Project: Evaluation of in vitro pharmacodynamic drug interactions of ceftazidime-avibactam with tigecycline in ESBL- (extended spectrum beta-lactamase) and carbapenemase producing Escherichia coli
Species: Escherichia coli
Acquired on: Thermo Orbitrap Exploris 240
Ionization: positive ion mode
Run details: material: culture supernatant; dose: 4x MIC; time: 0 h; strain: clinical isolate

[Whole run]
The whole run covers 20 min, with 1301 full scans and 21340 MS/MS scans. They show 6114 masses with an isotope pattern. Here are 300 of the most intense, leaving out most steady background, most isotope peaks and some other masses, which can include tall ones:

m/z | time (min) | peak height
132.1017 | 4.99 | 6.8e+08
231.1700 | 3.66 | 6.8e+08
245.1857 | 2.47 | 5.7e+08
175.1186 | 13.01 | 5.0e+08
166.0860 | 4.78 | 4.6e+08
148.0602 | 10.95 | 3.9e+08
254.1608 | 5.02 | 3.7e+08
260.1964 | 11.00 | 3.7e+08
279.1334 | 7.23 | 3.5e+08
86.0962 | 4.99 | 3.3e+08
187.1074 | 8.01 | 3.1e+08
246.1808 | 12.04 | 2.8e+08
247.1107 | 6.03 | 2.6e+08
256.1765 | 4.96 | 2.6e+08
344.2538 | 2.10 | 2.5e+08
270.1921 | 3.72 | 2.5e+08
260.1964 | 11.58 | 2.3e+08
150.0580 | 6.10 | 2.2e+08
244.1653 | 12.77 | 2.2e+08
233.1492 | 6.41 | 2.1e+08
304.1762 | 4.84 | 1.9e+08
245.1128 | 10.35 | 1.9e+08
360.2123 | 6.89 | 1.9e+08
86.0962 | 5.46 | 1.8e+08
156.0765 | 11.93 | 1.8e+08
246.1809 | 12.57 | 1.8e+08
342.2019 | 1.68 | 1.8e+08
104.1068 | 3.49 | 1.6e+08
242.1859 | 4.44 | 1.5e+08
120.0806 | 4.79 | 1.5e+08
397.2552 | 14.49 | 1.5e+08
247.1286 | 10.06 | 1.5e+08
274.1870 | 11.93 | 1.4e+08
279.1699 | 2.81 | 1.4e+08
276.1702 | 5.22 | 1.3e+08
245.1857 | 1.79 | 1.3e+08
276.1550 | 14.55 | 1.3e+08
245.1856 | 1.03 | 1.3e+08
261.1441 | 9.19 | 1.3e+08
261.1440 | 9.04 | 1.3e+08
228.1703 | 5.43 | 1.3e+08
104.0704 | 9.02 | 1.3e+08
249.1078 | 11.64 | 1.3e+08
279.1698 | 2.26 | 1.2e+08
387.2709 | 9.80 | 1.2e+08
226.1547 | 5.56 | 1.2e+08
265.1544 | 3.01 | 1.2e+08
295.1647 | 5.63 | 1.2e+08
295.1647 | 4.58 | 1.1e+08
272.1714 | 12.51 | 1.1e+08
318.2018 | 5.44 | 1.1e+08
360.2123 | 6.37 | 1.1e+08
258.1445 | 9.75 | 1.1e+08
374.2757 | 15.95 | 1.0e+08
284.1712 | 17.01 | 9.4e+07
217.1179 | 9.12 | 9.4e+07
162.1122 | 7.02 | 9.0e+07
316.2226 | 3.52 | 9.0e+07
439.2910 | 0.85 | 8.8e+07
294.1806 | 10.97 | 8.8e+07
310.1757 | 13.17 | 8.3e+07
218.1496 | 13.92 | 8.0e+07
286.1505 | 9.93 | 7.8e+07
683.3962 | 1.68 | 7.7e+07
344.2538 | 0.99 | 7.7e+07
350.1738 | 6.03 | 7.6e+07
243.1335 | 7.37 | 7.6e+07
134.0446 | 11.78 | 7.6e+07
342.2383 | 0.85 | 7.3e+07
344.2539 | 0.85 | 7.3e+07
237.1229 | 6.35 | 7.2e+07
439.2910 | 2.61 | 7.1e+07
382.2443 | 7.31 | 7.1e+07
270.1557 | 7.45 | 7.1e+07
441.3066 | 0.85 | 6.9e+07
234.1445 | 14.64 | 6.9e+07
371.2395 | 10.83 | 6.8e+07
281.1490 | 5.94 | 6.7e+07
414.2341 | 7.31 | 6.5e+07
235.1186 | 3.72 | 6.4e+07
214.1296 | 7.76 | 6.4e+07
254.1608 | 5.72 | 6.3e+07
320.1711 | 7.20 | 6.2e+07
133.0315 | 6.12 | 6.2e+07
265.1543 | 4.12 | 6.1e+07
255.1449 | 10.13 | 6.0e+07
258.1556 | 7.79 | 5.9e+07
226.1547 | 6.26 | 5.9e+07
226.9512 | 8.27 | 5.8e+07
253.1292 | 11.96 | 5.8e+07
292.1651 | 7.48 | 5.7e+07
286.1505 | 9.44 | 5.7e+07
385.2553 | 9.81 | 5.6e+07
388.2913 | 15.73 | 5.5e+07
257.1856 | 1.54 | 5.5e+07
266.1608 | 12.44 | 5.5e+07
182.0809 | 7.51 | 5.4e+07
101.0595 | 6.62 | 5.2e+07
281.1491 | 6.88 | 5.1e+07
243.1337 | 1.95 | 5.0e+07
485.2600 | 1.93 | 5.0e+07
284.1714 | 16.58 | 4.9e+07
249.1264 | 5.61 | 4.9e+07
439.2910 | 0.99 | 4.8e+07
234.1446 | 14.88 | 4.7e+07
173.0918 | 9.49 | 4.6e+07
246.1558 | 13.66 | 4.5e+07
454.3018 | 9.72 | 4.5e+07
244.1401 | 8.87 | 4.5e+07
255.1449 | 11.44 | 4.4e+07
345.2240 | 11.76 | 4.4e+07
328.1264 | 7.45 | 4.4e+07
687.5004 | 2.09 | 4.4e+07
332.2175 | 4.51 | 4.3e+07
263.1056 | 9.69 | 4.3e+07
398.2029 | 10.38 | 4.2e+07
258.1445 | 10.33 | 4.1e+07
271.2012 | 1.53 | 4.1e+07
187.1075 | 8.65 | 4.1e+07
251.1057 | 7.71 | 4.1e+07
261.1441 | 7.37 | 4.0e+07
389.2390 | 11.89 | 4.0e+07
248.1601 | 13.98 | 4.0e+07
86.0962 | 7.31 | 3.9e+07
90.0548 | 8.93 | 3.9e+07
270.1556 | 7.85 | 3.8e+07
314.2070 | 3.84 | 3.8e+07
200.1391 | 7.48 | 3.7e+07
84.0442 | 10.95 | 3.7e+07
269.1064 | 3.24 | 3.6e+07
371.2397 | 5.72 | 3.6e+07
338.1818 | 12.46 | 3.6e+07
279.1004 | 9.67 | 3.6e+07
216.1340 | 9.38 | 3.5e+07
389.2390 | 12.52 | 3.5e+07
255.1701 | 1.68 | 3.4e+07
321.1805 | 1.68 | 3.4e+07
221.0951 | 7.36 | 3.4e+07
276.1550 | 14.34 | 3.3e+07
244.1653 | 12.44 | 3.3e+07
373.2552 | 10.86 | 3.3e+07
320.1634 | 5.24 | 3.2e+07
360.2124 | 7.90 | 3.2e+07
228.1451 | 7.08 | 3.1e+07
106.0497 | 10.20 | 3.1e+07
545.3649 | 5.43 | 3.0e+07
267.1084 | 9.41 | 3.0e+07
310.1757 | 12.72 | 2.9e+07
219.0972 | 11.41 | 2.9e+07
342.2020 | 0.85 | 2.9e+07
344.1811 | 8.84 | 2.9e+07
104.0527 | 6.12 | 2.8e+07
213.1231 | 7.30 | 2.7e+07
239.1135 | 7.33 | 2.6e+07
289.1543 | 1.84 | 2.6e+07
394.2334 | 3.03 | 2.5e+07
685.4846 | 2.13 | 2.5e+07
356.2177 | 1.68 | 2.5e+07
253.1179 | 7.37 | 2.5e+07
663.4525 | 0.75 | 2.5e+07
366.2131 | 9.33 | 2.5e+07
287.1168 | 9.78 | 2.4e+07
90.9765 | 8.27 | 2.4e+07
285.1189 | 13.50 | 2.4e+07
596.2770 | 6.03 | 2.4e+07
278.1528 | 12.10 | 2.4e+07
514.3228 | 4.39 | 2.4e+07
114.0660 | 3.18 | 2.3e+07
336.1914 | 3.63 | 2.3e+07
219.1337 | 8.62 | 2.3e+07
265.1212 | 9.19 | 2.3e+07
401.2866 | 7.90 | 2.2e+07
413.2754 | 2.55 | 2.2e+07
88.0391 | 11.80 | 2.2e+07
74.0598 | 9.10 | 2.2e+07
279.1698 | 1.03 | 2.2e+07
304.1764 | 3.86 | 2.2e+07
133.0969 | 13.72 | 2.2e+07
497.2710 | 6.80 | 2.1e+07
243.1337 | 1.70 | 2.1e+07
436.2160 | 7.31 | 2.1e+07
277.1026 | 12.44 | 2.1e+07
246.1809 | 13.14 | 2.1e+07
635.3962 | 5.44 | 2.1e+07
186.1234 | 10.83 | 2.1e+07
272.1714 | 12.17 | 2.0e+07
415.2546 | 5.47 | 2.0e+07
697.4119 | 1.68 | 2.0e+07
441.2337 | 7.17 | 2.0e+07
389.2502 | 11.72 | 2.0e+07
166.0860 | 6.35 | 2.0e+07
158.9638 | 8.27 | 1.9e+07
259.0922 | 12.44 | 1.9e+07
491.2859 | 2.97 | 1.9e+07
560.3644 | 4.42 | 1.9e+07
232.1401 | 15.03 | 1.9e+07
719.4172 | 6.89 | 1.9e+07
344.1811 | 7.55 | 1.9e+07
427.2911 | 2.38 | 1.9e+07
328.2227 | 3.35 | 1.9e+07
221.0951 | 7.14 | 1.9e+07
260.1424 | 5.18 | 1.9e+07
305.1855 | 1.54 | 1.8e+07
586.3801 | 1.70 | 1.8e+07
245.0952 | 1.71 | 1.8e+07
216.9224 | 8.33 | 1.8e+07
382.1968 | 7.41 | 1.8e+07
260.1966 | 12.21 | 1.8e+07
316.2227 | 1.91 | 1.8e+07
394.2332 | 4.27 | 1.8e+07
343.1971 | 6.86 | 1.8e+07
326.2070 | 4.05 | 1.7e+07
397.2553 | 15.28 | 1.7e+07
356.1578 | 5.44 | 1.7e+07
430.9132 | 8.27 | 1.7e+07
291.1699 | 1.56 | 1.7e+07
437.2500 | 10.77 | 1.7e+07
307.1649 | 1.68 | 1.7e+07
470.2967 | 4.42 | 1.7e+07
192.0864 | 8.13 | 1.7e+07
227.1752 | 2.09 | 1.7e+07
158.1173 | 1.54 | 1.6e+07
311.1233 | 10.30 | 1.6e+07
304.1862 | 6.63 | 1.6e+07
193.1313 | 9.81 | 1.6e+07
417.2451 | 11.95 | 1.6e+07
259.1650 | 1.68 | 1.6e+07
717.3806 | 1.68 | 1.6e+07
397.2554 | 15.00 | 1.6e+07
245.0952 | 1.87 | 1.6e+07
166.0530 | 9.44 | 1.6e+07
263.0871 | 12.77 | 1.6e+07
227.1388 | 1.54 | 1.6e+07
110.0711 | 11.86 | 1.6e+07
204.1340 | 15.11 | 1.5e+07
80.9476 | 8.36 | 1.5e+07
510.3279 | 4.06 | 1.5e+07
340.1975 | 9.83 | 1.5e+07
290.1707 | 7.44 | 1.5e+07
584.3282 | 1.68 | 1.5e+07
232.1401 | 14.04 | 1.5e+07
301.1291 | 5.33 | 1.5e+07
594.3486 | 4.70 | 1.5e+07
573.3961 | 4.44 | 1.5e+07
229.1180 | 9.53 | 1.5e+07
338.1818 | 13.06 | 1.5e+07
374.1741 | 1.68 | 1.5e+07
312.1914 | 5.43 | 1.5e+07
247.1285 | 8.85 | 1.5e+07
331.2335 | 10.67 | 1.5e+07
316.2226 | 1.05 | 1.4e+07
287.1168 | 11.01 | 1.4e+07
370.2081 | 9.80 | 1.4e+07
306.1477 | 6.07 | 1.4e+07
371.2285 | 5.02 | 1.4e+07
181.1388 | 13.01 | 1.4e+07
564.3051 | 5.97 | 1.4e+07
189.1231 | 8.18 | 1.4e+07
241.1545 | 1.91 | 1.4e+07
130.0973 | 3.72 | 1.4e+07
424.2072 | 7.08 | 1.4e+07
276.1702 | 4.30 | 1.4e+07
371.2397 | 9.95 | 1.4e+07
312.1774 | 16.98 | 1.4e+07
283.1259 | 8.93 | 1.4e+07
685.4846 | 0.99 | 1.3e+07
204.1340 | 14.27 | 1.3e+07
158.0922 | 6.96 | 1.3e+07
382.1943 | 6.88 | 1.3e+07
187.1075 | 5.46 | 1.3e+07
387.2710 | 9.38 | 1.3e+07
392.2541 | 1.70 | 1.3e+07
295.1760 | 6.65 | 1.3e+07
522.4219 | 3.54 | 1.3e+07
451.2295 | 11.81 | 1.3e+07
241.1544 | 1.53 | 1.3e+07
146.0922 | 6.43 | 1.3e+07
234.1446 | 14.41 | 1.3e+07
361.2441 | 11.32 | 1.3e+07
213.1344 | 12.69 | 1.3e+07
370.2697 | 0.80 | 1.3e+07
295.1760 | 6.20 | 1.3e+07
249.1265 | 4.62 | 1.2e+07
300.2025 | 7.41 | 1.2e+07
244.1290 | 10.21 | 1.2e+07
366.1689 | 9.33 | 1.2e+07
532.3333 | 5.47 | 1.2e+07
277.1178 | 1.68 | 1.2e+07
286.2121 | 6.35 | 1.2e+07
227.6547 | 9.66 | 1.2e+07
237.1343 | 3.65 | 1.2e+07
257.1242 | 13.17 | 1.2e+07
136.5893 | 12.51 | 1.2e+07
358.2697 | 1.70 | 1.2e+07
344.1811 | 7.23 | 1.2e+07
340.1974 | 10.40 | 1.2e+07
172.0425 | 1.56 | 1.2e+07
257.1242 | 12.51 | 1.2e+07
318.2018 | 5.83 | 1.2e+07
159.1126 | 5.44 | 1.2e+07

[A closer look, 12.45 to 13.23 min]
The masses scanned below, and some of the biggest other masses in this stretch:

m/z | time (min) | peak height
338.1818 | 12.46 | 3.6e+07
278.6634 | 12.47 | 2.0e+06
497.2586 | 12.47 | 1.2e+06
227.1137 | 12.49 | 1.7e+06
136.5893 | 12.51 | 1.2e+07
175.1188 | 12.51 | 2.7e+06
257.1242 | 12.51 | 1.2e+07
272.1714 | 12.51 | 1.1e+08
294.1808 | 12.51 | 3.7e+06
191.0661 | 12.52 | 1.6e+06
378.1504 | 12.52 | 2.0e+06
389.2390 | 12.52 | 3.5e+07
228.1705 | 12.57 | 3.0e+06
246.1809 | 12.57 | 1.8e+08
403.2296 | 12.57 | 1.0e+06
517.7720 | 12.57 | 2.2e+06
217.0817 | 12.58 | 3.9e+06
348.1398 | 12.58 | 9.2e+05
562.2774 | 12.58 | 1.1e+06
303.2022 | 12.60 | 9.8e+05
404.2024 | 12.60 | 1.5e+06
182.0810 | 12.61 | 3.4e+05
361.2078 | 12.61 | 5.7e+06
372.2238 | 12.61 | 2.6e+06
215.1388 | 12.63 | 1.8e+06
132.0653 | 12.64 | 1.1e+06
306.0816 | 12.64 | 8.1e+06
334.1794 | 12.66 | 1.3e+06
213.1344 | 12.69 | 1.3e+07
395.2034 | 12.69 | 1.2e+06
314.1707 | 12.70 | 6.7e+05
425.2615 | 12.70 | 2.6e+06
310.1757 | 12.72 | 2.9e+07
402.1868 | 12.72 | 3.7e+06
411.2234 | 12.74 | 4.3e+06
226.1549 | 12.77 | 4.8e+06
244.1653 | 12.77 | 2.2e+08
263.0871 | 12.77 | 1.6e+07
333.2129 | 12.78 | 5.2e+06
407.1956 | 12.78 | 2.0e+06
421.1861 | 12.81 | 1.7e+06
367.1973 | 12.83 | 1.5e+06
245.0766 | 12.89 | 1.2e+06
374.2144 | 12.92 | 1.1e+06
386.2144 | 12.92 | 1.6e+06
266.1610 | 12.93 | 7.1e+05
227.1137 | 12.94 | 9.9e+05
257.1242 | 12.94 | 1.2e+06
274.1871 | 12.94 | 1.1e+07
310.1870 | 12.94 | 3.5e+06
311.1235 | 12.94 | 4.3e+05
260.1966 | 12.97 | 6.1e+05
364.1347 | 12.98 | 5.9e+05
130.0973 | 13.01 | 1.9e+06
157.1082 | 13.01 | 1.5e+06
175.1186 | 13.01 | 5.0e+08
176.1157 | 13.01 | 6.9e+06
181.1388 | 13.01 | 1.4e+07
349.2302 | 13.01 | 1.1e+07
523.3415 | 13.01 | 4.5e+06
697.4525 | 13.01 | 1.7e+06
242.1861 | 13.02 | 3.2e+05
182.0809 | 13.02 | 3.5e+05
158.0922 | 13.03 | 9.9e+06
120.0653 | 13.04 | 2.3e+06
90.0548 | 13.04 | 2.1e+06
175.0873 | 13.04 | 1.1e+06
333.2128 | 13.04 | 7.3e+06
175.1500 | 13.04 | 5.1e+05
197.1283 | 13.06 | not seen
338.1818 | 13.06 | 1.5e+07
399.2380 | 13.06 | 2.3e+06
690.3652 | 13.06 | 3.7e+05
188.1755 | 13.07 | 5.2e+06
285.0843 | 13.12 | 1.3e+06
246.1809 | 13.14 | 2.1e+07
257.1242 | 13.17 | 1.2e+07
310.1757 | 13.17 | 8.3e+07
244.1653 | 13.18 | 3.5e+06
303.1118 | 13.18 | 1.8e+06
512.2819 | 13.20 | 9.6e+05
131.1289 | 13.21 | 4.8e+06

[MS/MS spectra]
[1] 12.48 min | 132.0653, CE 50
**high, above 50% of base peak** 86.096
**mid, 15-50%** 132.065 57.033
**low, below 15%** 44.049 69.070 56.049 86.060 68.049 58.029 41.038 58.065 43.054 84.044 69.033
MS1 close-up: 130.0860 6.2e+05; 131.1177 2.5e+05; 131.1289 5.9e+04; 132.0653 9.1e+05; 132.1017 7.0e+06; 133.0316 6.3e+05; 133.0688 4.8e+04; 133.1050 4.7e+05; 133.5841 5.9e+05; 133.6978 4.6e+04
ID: Composition C5H10NO3+; not identified further. Some main peaks are unassigned, so the spectrum may be mixed. The spectrum may be mixed.

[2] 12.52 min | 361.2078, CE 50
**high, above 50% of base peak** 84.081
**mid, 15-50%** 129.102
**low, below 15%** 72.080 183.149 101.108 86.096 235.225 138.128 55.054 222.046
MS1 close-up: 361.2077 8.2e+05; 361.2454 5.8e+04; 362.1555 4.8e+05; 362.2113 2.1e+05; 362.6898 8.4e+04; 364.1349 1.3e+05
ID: Tentatively Lys-Val-Asp, CC(C)C(NC(=O)C(N)CCCCN)C(=O)NC(CC(=O)O)C(=O)O or a related isomer (C15H28N4O6, [M+H]+).
Peak assignments:
  72.080 C4H10N+
  84.081 C5H10N+
  129.102 C6H13N2O+
Structure candidates for C15H28N4O6 [M+H]+, most likely first:
  Lys-Val-Asp, CC(C)C(NC(=O)C(N)CCCCN)C(=O)NC(CC(=O)O)C(=O)O, p=0.46
  other, p=0.54

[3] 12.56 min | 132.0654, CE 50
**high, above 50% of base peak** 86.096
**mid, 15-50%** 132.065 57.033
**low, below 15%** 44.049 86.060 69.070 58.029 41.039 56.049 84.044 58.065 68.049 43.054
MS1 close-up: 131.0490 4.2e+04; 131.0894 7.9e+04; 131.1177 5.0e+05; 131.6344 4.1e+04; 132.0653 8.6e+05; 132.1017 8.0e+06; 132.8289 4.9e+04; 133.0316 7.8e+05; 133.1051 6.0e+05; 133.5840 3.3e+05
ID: Composition C5H10NO3+; not identified further. Some main peaks are unassigned, so the spectrum may be mixed. The spectrum may be mixed.

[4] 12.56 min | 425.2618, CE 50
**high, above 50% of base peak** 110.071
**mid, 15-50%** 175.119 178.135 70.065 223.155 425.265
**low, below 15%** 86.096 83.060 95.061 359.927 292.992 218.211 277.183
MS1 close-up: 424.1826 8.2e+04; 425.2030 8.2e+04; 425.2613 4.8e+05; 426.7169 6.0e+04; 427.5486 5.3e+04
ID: Tentatively CC(C)CC(NC(=O)C(N)Cc1cnc[nH]1)C(=O)NC(CCCN=C(N)N)C(=O)O or a related isomer (C18H32N8O4, [M+H]+).
Peak assignments:
  70.065 C4H8N+
  83.060 C4H7N2+
  86.096 C5H12N+
  95.061 C5H7N2+
  110.071 C5H8N3+
  175.119 C6H15N4O2+
  178.135 C12H18O+•
  218.211 C12H28NO2+
  223.155 C11H19N4O+
  425.265 C18H33N8O4+ (precursor)
Structure candidates for C18H32N8O4 [M+H]+, most likely first:
  CC(C)CC(NC(=O)C(N)Cc1cnc[nH]1)C(=O)NC(CCCN=C(N)N)C(=O)O, p=0.16
  histidylisoleucylarginine, CCC(C)C(NC(=O)C(N)Cc1cnc[nH]1)C(=O)NC(CCCN=C(N)N)C(=O)O, p=0.11
  other, p=0.73

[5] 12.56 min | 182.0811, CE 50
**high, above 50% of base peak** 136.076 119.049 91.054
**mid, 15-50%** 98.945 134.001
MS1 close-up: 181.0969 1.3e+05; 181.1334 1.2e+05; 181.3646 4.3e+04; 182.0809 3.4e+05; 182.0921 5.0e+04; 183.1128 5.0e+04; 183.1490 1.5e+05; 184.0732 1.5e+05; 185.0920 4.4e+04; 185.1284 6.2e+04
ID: Ion C9H12NO3+, likely [M+H]+ of C9H11NO3; structure open.
Peak assignments:
  91.054 C7H7+ (C2H5NO3 lost)
  119.049 C8H7O+ (CH5NO2 lost)
  136.076 C8H10NO+ (CH2O2 lost)
Structure candidates for C9H11NO3 [M+H]+, most likely first:
  3-Hydroxyphenylalanine, NC(Cc1cccc(O)c1)C(=O)O, p=0.37
  o-Tyrosine, NC(Cc1ccccc1O)C(=O)O, p=0.03
  other, p=0.60

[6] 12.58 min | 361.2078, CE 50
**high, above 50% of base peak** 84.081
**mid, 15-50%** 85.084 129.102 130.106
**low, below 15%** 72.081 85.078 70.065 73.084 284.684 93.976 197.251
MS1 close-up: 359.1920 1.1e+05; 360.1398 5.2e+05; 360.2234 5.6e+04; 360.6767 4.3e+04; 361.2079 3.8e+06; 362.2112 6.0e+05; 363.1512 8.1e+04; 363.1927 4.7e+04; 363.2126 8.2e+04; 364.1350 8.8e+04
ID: Tentatively Lys-Val-Asp, CC(C)C(NC(=O)C(N)CCCCN)C(=O)NC(CC(=O)O)C(=O)O or a related isomer (C15H28N4O6, [M+H]+).
Peak assignments:
  70.065 C4H8N+
  72.081 C4H10N+
  84.081 C5H10N+
  129.102 C6H13N2O+
Structure candidates for C15H28N4O6 [M+H]+, most likely first:
  Lys-Val-Asp, CC(C)C(NC(=O)C(N)CCCCN)C(=O)NC(CC(=O)O)C(=O)O, p=0.18
  other, p=0.82

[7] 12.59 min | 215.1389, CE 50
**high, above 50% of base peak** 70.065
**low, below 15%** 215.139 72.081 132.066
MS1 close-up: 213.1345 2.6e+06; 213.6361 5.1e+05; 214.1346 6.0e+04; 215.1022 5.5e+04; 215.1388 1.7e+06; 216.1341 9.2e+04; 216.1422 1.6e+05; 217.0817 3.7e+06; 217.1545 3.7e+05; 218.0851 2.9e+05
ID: [M+H]+ of C10H18N2O3; probably H-Pro-Val-OH, CC(C)C(NC(=O)C1CCCN1)C(=O)O or a near isomer.
Peak assignments:
  70.065 C4H8N+
  215.139 C10H19N2O3+ (precursor)

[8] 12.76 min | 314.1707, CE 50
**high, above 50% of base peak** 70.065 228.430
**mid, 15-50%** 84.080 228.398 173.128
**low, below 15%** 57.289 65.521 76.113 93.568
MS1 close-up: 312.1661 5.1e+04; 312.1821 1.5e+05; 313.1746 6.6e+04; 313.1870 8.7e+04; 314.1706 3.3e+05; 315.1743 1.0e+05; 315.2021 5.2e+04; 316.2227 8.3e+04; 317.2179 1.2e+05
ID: Composition C14H24N3O5+; not identified further.
Peak assignments:
  70.065 C4H8N+
  84.080 C5H10N+
  173.128 C8H17N2O2+

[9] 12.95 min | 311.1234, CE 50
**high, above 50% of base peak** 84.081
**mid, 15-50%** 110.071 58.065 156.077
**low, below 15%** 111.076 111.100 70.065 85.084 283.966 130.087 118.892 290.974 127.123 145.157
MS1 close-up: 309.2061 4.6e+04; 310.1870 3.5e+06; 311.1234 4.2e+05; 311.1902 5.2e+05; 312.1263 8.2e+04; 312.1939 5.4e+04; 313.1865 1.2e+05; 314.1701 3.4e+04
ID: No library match. Formula: undetermined. Fragments with one fitting formula: 156.077 C6H10N3O2+, 127.123 C7H15N2+, 110.071 C5H8N3+, 84.081 C5H10N+, 70.065 C4H8N+, 58.065 C3H8N+. The spectrum may be mixed.

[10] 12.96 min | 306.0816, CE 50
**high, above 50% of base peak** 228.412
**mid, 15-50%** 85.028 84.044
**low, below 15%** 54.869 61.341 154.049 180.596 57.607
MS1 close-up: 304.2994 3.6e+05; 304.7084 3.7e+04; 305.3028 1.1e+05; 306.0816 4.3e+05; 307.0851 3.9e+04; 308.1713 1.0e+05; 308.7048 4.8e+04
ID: Composition C11H16NO9+; not identified further. A better scan would help confirm this. Some main peaks are unassigned, so the spectrum may be mixed.

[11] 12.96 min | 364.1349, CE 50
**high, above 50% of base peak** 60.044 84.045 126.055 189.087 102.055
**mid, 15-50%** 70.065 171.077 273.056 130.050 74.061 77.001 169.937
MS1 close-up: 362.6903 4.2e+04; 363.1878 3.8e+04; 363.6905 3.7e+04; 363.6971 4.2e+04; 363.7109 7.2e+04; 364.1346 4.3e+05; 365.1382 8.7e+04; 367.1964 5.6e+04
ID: Tentatively Ser-Glu-Glu, NC(CO)C(=O)NC(CCC(=O)O)C(=O)NC(CCC(=O)O)C(=O)O or a related isomer (C13H21N3O9, [M+H]+).
Peak assignments:
  60.044 C2H6NO+
  70.065 C4H8N+
  84.045 C4H6NO+
  102.055 C4H8NO2+
  126.055 C6H8NO2+
  130.050 C5H8NO3+
  171.077 C7H11N2O3+
  189.087 C7H13N2O4+

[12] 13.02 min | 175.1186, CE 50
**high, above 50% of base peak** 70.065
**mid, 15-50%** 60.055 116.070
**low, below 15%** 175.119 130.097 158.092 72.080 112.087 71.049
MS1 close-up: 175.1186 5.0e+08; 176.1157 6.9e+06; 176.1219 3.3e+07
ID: Putatively Arginine (C6H14N4O2, [M+H]+): N=C(N)NCCCC(N)C(=O)O.
Peak assignments:
  70.065 C4H8N+
  71.049 C4H7O+
  72.080 C4H10N+
  112.087 C5H10N3+ (CH5NO2 lost)
  116.070 C5H10NO2+ from *CCCC(N)C(=O)O
  130.097 C5H12N3O+ (CH3NO lost)
  158.092 C6H12N3O2+ (NH3 lost)
  175.119 C6H15N4O2+ (precursor)

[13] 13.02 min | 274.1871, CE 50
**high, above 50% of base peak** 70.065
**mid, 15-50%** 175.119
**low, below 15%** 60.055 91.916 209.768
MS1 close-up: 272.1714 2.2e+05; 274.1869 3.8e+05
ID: Best ion formula, uncertain: C11H24N5O3+. Likely class: Carboxylic acids and derivatives.
Peak assignments:
  70.065 C4H8N+
  175.119 C6H15N4O2+ (C5H9NO lost)

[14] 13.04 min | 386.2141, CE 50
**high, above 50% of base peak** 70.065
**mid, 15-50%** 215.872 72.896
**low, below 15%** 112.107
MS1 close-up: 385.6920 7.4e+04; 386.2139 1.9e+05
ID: Ion C15H28N7O5+, likely [M+H]+ of C15H27N7O5; structure open. A better scan would help confirm this.
Peak assignments:
  70.065 C4H8N+
Structure candidates for C15H27N7O5 [M+H]+, most likely first:
  NCC(=O)NCC(=O)N1CCCC1C(=O)NC(CCCN=C(N)N)C(=O)O, p=0.11
  other, p=0.89

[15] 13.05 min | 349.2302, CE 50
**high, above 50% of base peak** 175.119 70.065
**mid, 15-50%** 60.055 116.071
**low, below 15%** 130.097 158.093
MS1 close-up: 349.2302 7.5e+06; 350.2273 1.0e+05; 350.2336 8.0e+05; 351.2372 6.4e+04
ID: Appears at about the same time as scan 12, and together they fit one molecule, C6H14N4O2, as [M+H]+ there and [2M+H]+ here. The ion is then C12H29N8O4+.
Peak assignments:
  70.065 C4H8N+
  116.071 C5H10NO2+
  130.097 C5H12N3O+
  158.093 C6H12N3O2+
  175.119 C6H15N4O2+

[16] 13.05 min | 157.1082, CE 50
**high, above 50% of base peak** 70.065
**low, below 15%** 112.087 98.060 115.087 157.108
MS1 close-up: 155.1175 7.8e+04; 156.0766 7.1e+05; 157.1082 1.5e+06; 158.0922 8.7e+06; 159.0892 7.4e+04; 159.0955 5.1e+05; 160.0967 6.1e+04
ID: Composition C6H13N4O+; not identified further.
Peak assignments:
  70.065 C4H8N+ (C2H5N3O lost)
  98.060 C5H8NO+ (CH5N3 lost)
  112.087 C5H10N3+ (CH3NO lost)
  115.087 C5H11N2O+ (CH2N2 lost)
  157.108 C6H13N4O+ (precursor)

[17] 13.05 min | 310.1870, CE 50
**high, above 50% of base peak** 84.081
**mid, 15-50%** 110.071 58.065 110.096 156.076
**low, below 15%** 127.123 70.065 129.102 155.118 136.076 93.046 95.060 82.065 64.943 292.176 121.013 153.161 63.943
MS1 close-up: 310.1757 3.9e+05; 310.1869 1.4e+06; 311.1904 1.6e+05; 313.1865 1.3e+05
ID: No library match. Candidate ion formulas, none certain: C14H24N5O3+, score 0.90. If right, neutral C14H23N5O3, [M+H]+. If C14H24N5O3+: fragments: 156.076 C6H10N3O2+, 127.123 C7H15N2+, 110.096 C7H12N+, 110.071 C5H8N3+, 84.081 C5H10N+, 70.065 C4H8N+, 58.065 C3H8N+.

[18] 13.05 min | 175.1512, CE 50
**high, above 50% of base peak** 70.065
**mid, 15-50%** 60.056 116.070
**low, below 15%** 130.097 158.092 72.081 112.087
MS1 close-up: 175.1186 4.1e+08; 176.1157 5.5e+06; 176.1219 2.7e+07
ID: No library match. Formula: undetermined. The spectrum may be mixed.

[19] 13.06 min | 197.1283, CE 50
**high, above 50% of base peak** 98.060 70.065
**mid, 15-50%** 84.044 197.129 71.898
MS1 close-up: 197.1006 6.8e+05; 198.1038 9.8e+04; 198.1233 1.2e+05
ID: Ion C10H17N2O2+, likely [M+H]+ of C10H16N2O2; structure open.
Peak assignments:
  70.065 C4H8N+
  84.044 C4H6NO+
  98.060 C5H8NO+ (C5H9NO lost)
  197.129 C10H17N2O2+ (precursor)
Structure candidates for C10H16N2O2 [M+H]+, most likely first:
  Akodionine, CC(C)C1NC(=O)N2C(=O)CCCC12, p=0.28
  other, p=0.72

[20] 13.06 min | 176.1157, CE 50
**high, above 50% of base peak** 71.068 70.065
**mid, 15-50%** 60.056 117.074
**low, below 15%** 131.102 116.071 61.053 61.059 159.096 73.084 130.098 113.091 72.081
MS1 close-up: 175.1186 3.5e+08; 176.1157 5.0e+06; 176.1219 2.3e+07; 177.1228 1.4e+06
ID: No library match. Formula: undetermined. Fragments with one fitting formula: 116.071 C5H10NO2+, 70.065 C4H8N+. The spectrum may be mixed.

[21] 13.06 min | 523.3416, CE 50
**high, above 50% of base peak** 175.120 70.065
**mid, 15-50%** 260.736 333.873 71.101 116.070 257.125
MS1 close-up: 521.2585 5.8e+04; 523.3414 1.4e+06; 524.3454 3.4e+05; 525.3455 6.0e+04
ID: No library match. Formula: undetermined. Fragments with one fitting formula: 116.070 C5H10NO2+, 70.065 C4H8N+.

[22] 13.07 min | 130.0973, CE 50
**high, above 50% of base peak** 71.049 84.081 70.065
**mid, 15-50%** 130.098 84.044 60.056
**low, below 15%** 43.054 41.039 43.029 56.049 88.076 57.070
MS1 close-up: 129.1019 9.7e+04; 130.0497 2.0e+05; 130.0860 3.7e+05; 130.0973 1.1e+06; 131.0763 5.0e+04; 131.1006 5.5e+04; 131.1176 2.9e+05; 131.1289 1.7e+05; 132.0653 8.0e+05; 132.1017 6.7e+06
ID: Appears at about the same time as scan 12, which has this ion among its fragments, so it may be a piece broken off in the ion source. Without that clue: Composition C5H12N3O+; not identified further. Possibly formed in the source.
Peak assignments:
  41.039 C3H5+ (C2H7N3O lost)
  43.054 C3H7+ (C2H5N3O lost)
  56.049 C3H6N+ (C2H6N2O lost)
  70.065 C4H8N+ (CH4N2O lost)
  71.049 C4H7O+ (CH5N3 lost)
  84.044 C4H6NO+ (CH6N2 lost)
  88.076 C4H10NO+ (CH2N2 lost)
  130.098 C5H12N3O+ (precursor)

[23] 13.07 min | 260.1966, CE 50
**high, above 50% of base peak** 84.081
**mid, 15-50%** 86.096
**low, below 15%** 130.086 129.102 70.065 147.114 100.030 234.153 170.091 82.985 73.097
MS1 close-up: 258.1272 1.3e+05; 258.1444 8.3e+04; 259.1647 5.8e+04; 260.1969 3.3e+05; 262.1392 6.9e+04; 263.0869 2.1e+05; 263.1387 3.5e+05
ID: Ion C12H26N3O3+, likely [M+H]+ of C12H25N3O3; structure open.
Peak assignments:
  70.065 C4H8N+
  84.081 C5H10N+
  86.096 C5H12N+
  129.102 C6H13N2O+
  130.086 C6H12NO2+
  147.114 C6H15N2O2+

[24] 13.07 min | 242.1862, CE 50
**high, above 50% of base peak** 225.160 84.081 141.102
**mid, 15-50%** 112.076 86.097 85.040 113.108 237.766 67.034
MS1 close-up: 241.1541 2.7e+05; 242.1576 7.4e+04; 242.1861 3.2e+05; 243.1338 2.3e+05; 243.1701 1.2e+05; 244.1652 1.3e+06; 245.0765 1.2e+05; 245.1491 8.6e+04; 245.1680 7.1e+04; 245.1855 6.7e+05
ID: Ion C12H24N3O2+, likely [M+H]+ of C12H23N3O2; structure open.
Peak assignments:
  84.081 C5H10N+
  85.040 C3H5N2O+
  86.097 C5H12N+
  112.076 C6H10NO+
  113.108 C6H13N2+
  141.102 C7H13N2O+
  225.160 C12H21N2O2+ (NH3 lost)
Structure candidates for C12H23N3O2 [M+H]+, most likely first:
  3-(4-aminobutyl)-6-(2-methylpropyl)piperazine-2,5-dione, CC(C)CC1NC(=O)C(CCCCN)NC1=O, p=0.34
  3-(4-aminobutyl)-6-[(2S)-butan-2-yl]piperazine-2,5-dione, CCC(C)C1NC(=O)C(CCCCN)NC1=O (in silico), p=0.12
  other, p=0.54

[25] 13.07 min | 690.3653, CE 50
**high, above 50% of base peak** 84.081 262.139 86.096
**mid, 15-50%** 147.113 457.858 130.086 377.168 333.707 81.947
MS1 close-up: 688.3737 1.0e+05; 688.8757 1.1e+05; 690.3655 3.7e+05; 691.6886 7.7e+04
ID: Ion C29H52N7O12+, likely [M+H]+ of C29H51N7O12; structure open.
Peak assignments:
  84.081 C5H10N+
  86.096 C5H12N+
  130.086 C6H12NO2+
  147.113 C6H15N2O2+
  262.139 C10H20N3O5+

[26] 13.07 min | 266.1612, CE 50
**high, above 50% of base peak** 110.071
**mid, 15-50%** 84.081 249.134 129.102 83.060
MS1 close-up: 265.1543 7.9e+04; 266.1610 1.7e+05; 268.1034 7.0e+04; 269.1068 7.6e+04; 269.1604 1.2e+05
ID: Composition C12H20N5O2+; not identified further.
Peak assignments:
  83.060 C4H7N2+
  84.081 C5H10N+
  110.071 C5H8N3+
  129.102 C6H13N2O+
  249.134 C12H17N4O2+ (NH3 lost)

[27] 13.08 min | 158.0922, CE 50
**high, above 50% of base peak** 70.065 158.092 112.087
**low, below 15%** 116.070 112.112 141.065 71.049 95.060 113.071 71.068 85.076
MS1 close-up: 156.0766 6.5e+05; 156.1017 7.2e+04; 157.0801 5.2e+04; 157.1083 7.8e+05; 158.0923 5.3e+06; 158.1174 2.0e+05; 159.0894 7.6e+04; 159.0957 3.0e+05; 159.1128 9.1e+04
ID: Appears at about the same time as scan 12, and together they fit one molecule, C6H14N4O2, as [M+H]+ there and [M+H-NH3]+ here. The ion is then C6H12N3O2+.
Peak assignments:
  70.065 C4H8N+ (C2H4N2O2 lost)
  71.049 C4H7O+ (C2H5N3O lost)
  112.087 C5H10N3+ (CH2O2 lost)
  116.070 C5H10NO2+ (CH2N2 lost)
  141.065 C6H9N2O2+ (NH3 lost)
  158.092 C6H12N3O2+ (precursor)

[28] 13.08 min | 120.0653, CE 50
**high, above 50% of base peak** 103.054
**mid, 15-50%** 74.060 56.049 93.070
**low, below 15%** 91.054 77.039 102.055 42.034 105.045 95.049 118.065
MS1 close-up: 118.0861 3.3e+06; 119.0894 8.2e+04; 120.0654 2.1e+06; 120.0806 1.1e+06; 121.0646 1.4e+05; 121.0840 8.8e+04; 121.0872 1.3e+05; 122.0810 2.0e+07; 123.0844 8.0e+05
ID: Composition C4H10NO3+; not identified further.

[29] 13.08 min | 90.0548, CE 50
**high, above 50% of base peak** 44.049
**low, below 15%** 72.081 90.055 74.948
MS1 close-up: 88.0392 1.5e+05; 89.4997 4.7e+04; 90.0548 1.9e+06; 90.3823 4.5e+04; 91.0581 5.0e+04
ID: Ion C3H8NO2+, likely [M+H]+ of C3H7NO2; structure open.
Peak assignments:
  44.049 C2H6N+ (CH2O2 lost)
  90.055 C3H8NO2+ (precursor)
Structure candidates for C3H7NO2 [M+H]+, most likely first:
  Alanine, CC(N)C(=O)O, p=0.34
  other, p=0.66

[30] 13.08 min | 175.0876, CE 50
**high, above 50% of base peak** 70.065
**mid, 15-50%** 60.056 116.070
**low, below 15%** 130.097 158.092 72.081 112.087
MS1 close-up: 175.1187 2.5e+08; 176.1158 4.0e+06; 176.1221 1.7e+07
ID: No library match. Formula: undetermined. The spectrum may be mixed.

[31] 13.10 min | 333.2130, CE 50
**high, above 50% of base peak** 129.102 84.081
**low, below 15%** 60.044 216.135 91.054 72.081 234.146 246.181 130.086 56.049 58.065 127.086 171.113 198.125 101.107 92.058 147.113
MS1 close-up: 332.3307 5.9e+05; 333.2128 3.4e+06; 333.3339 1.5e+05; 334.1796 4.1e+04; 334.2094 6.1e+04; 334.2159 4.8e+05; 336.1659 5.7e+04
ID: Tentatively Ser-Lys-Val, CC(C)C(NC(=O)C(CCCCN)NC(=O)C(N)CO)C(=O)O or a related isomer (C14H28N4O5, [M+H]+).
Peak assignments:
  60.044 C2H6NO+
  84.081 C5H10N+
  91.054 C7H7+
  129.102 C6H13N2O+
  216.135 C9H18N3O3+

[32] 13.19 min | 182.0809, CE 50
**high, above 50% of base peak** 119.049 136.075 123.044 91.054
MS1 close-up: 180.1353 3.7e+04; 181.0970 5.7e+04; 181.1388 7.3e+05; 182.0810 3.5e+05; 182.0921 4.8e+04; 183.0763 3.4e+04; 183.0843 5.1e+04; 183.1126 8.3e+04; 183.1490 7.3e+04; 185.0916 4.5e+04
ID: Tentatively Tyrosine, NC(Cc1ccc(O)cc1)C(=O)O or a related isomer (C9H11NO3, [M+H]+).
Peak assignments:
  91.054 C7H7+ (C2H5NO3 lost)
  119.049 C8H7O+ (CH5NO2 lost)
  123.044 C7H7O2+ (C2H5NO lost)
  136.075 C8H10NO+ (CH2O2 lost)
Structure candidates for C9H11NO3 [M+H]+, most likely first:
  Tyrosine, NC(Cc1ccc(O)cc1)C(=O)O, p=0.43
  3-Hydroxyphenylalanine, NC(Cc1cccc(O)c1)C(=O)O, p=0.08
  o-Tyrosine, NC(Cc1ccccc1O)C(=O)O, p=0.05
  other, p=0.44

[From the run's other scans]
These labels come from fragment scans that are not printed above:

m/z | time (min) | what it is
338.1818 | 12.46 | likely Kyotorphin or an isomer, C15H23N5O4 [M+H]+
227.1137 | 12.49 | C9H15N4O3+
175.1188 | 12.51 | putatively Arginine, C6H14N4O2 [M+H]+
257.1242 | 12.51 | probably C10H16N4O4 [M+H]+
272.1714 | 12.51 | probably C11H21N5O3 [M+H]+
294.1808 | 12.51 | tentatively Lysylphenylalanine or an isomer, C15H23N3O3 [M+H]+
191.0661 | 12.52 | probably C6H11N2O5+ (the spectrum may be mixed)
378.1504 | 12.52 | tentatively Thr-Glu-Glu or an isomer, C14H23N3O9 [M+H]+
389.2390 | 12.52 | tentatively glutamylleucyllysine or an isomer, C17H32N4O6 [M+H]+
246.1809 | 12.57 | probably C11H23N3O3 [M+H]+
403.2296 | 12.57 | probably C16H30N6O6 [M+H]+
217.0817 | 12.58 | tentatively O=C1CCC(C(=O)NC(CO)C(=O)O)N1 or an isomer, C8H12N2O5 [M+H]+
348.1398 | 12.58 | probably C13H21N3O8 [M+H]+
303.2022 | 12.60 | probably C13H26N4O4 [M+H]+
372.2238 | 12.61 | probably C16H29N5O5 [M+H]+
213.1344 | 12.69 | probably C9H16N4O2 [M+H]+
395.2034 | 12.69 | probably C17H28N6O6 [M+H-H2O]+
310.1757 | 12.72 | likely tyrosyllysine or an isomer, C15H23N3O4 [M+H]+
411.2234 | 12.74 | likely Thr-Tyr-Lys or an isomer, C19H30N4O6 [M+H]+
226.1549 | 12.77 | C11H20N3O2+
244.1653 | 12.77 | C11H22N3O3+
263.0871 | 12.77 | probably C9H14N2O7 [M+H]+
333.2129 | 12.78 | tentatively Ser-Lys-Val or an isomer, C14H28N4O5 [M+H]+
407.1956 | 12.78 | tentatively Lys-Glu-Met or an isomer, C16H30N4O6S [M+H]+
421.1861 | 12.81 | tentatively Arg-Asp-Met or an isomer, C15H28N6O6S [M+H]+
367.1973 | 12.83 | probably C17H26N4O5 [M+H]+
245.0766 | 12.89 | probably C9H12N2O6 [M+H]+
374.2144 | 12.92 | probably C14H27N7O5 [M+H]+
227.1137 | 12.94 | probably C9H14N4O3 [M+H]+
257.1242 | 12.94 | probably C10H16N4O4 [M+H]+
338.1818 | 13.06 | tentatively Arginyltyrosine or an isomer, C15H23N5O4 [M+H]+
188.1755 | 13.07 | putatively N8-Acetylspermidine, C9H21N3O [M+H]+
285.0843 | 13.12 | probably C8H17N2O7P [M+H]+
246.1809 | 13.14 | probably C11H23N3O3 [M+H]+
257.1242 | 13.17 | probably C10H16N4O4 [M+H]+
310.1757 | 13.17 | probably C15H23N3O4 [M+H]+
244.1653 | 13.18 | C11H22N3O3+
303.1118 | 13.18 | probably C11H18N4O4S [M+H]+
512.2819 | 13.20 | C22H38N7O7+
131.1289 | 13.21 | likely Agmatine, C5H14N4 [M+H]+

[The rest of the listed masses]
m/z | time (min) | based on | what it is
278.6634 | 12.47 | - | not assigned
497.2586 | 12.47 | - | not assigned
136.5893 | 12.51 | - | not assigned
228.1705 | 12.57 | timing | probably [M+H-H2O]+ of the molecule that gives 246.1809 (C11H23N3O3)
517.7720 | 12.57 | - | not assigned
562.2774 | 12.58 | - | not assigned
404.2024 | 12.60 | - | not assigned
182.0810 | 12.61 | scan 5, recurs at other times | probably C9H11NO3 [M+H]+ (perhaps background, or a peak's tail)
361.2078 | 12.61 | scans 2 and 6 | tentatively Lys-Val-Asp or an isomer, C15H28N4O6 [M+H]+
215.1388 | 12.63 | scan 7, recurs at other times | likely H-Pro-Val-OH or an isomer, C10H18N2O3 [M+H]+ (perhaps background, or a peak's tail)
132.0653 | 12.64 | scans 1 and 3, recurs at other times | probably C5H10NO3+ (the spectrum may be mixed) (perhaps background, or a peak's tail)
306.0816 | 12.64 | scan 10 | probably C11H16NO9+ (the spectrum may be mixed)
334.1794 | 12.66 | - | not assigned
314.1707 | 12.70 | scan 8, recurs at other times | C14H24N3O5+ (perhaps background, or a peak's tail)
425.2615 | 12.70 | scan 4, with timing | tentatively CC(C)CC(NC(=O)C(N)Cc1cnc[nH]1)C(=O)NC(CCCN=C(N)N)C(=O)O or an isomer, C18H32N8O4 [M+H]+, though it may just be [2M+H]+ of the molecule that gives 213.1344 (C9H16N4O2)
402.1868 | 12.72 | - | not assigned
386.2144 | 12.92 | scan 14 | probably C15H27N7O5 [M+H]+
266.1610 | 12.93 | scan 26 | C12H20N5O2+
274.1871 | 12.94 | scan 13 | tentatively C11H24N5O3+
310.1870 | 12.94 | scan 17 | not assigned
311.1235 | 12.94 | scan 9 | not assigned
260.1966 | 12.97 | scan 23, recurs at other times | probably C12H25N3O3 [M+H]+ (perhaps background, or a peak's tail)
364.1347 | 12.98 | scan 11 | tentatively Ser-Glu-Glu or an isomer, C13H21N3O9 [M+H]+
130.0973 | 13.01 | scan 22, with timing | C5H12N3O+, probably an in-source fragment of the molecule that gives 175.1186 (putatively Arginine)
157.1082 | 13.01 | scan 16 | C6H13N4O+
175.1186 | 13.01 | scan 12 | putatively Arginine, C6H14N4O2 [M+H]+
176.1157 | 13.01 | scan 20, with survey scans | probably an isotope peak of 175.1186
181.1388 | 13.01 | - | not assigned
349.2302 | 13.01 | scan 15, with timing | probably [2M+H]+ of the molecule that gives 175.1186 (putatively Arginine)
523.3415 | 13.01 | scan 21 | not assigned
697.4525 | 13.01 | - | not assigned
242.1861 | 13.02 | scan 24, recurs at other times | probably C12H23N3O2 [M+H]+ (perhaps background, or a peak's tail)
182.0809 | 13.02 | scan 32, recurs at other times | tentatively Tyrosine or an isomer, C9H11NO3 [M+H]+ (perhaps background, or a peak's tail)
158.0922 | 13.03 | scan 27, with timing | probably [M+H-NH3]+ of the molecule that gives 175.1186 (putatively Arginine)
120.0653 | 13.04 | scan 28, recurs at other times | probably C4H10NO3+ (perhaps background, or a peak's tail)
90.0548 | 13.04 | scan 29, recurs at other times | probably C3H7NO2 [M+H]+ (perhaps background, or a peak's tail)
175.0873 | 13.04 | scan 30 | not assigned
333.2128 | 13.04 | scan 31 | tentatively Ser-Lys-Val or an isomer, C14H28N4O5 [M+H]+
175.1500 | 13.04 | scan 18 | not assigned
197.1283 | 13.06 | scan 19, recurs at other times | probably C10H16N2O2 [M+H]+ (not in the survey scan, so doubtful) (perhaps background, or a peak's tail)
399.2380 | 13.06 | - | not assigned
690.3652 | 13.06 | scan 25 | probably C29H51N7O12 [M+H]+

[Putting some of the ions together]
- At 12.57 min, 2 masses probably come from one molecule, C11H23N3O3: 246.1809 [M+H]+ and 228.1705 [M+H-H2O]+.
- At 13.01 min, 4 masses probably come from one molecule, putatively Arginine (C6H14N4O2): 175.1186 [M+H]+, 349.2302 [2M+H]+, 158.0922 [M+H-NH3]+ and 130.0973 fragment.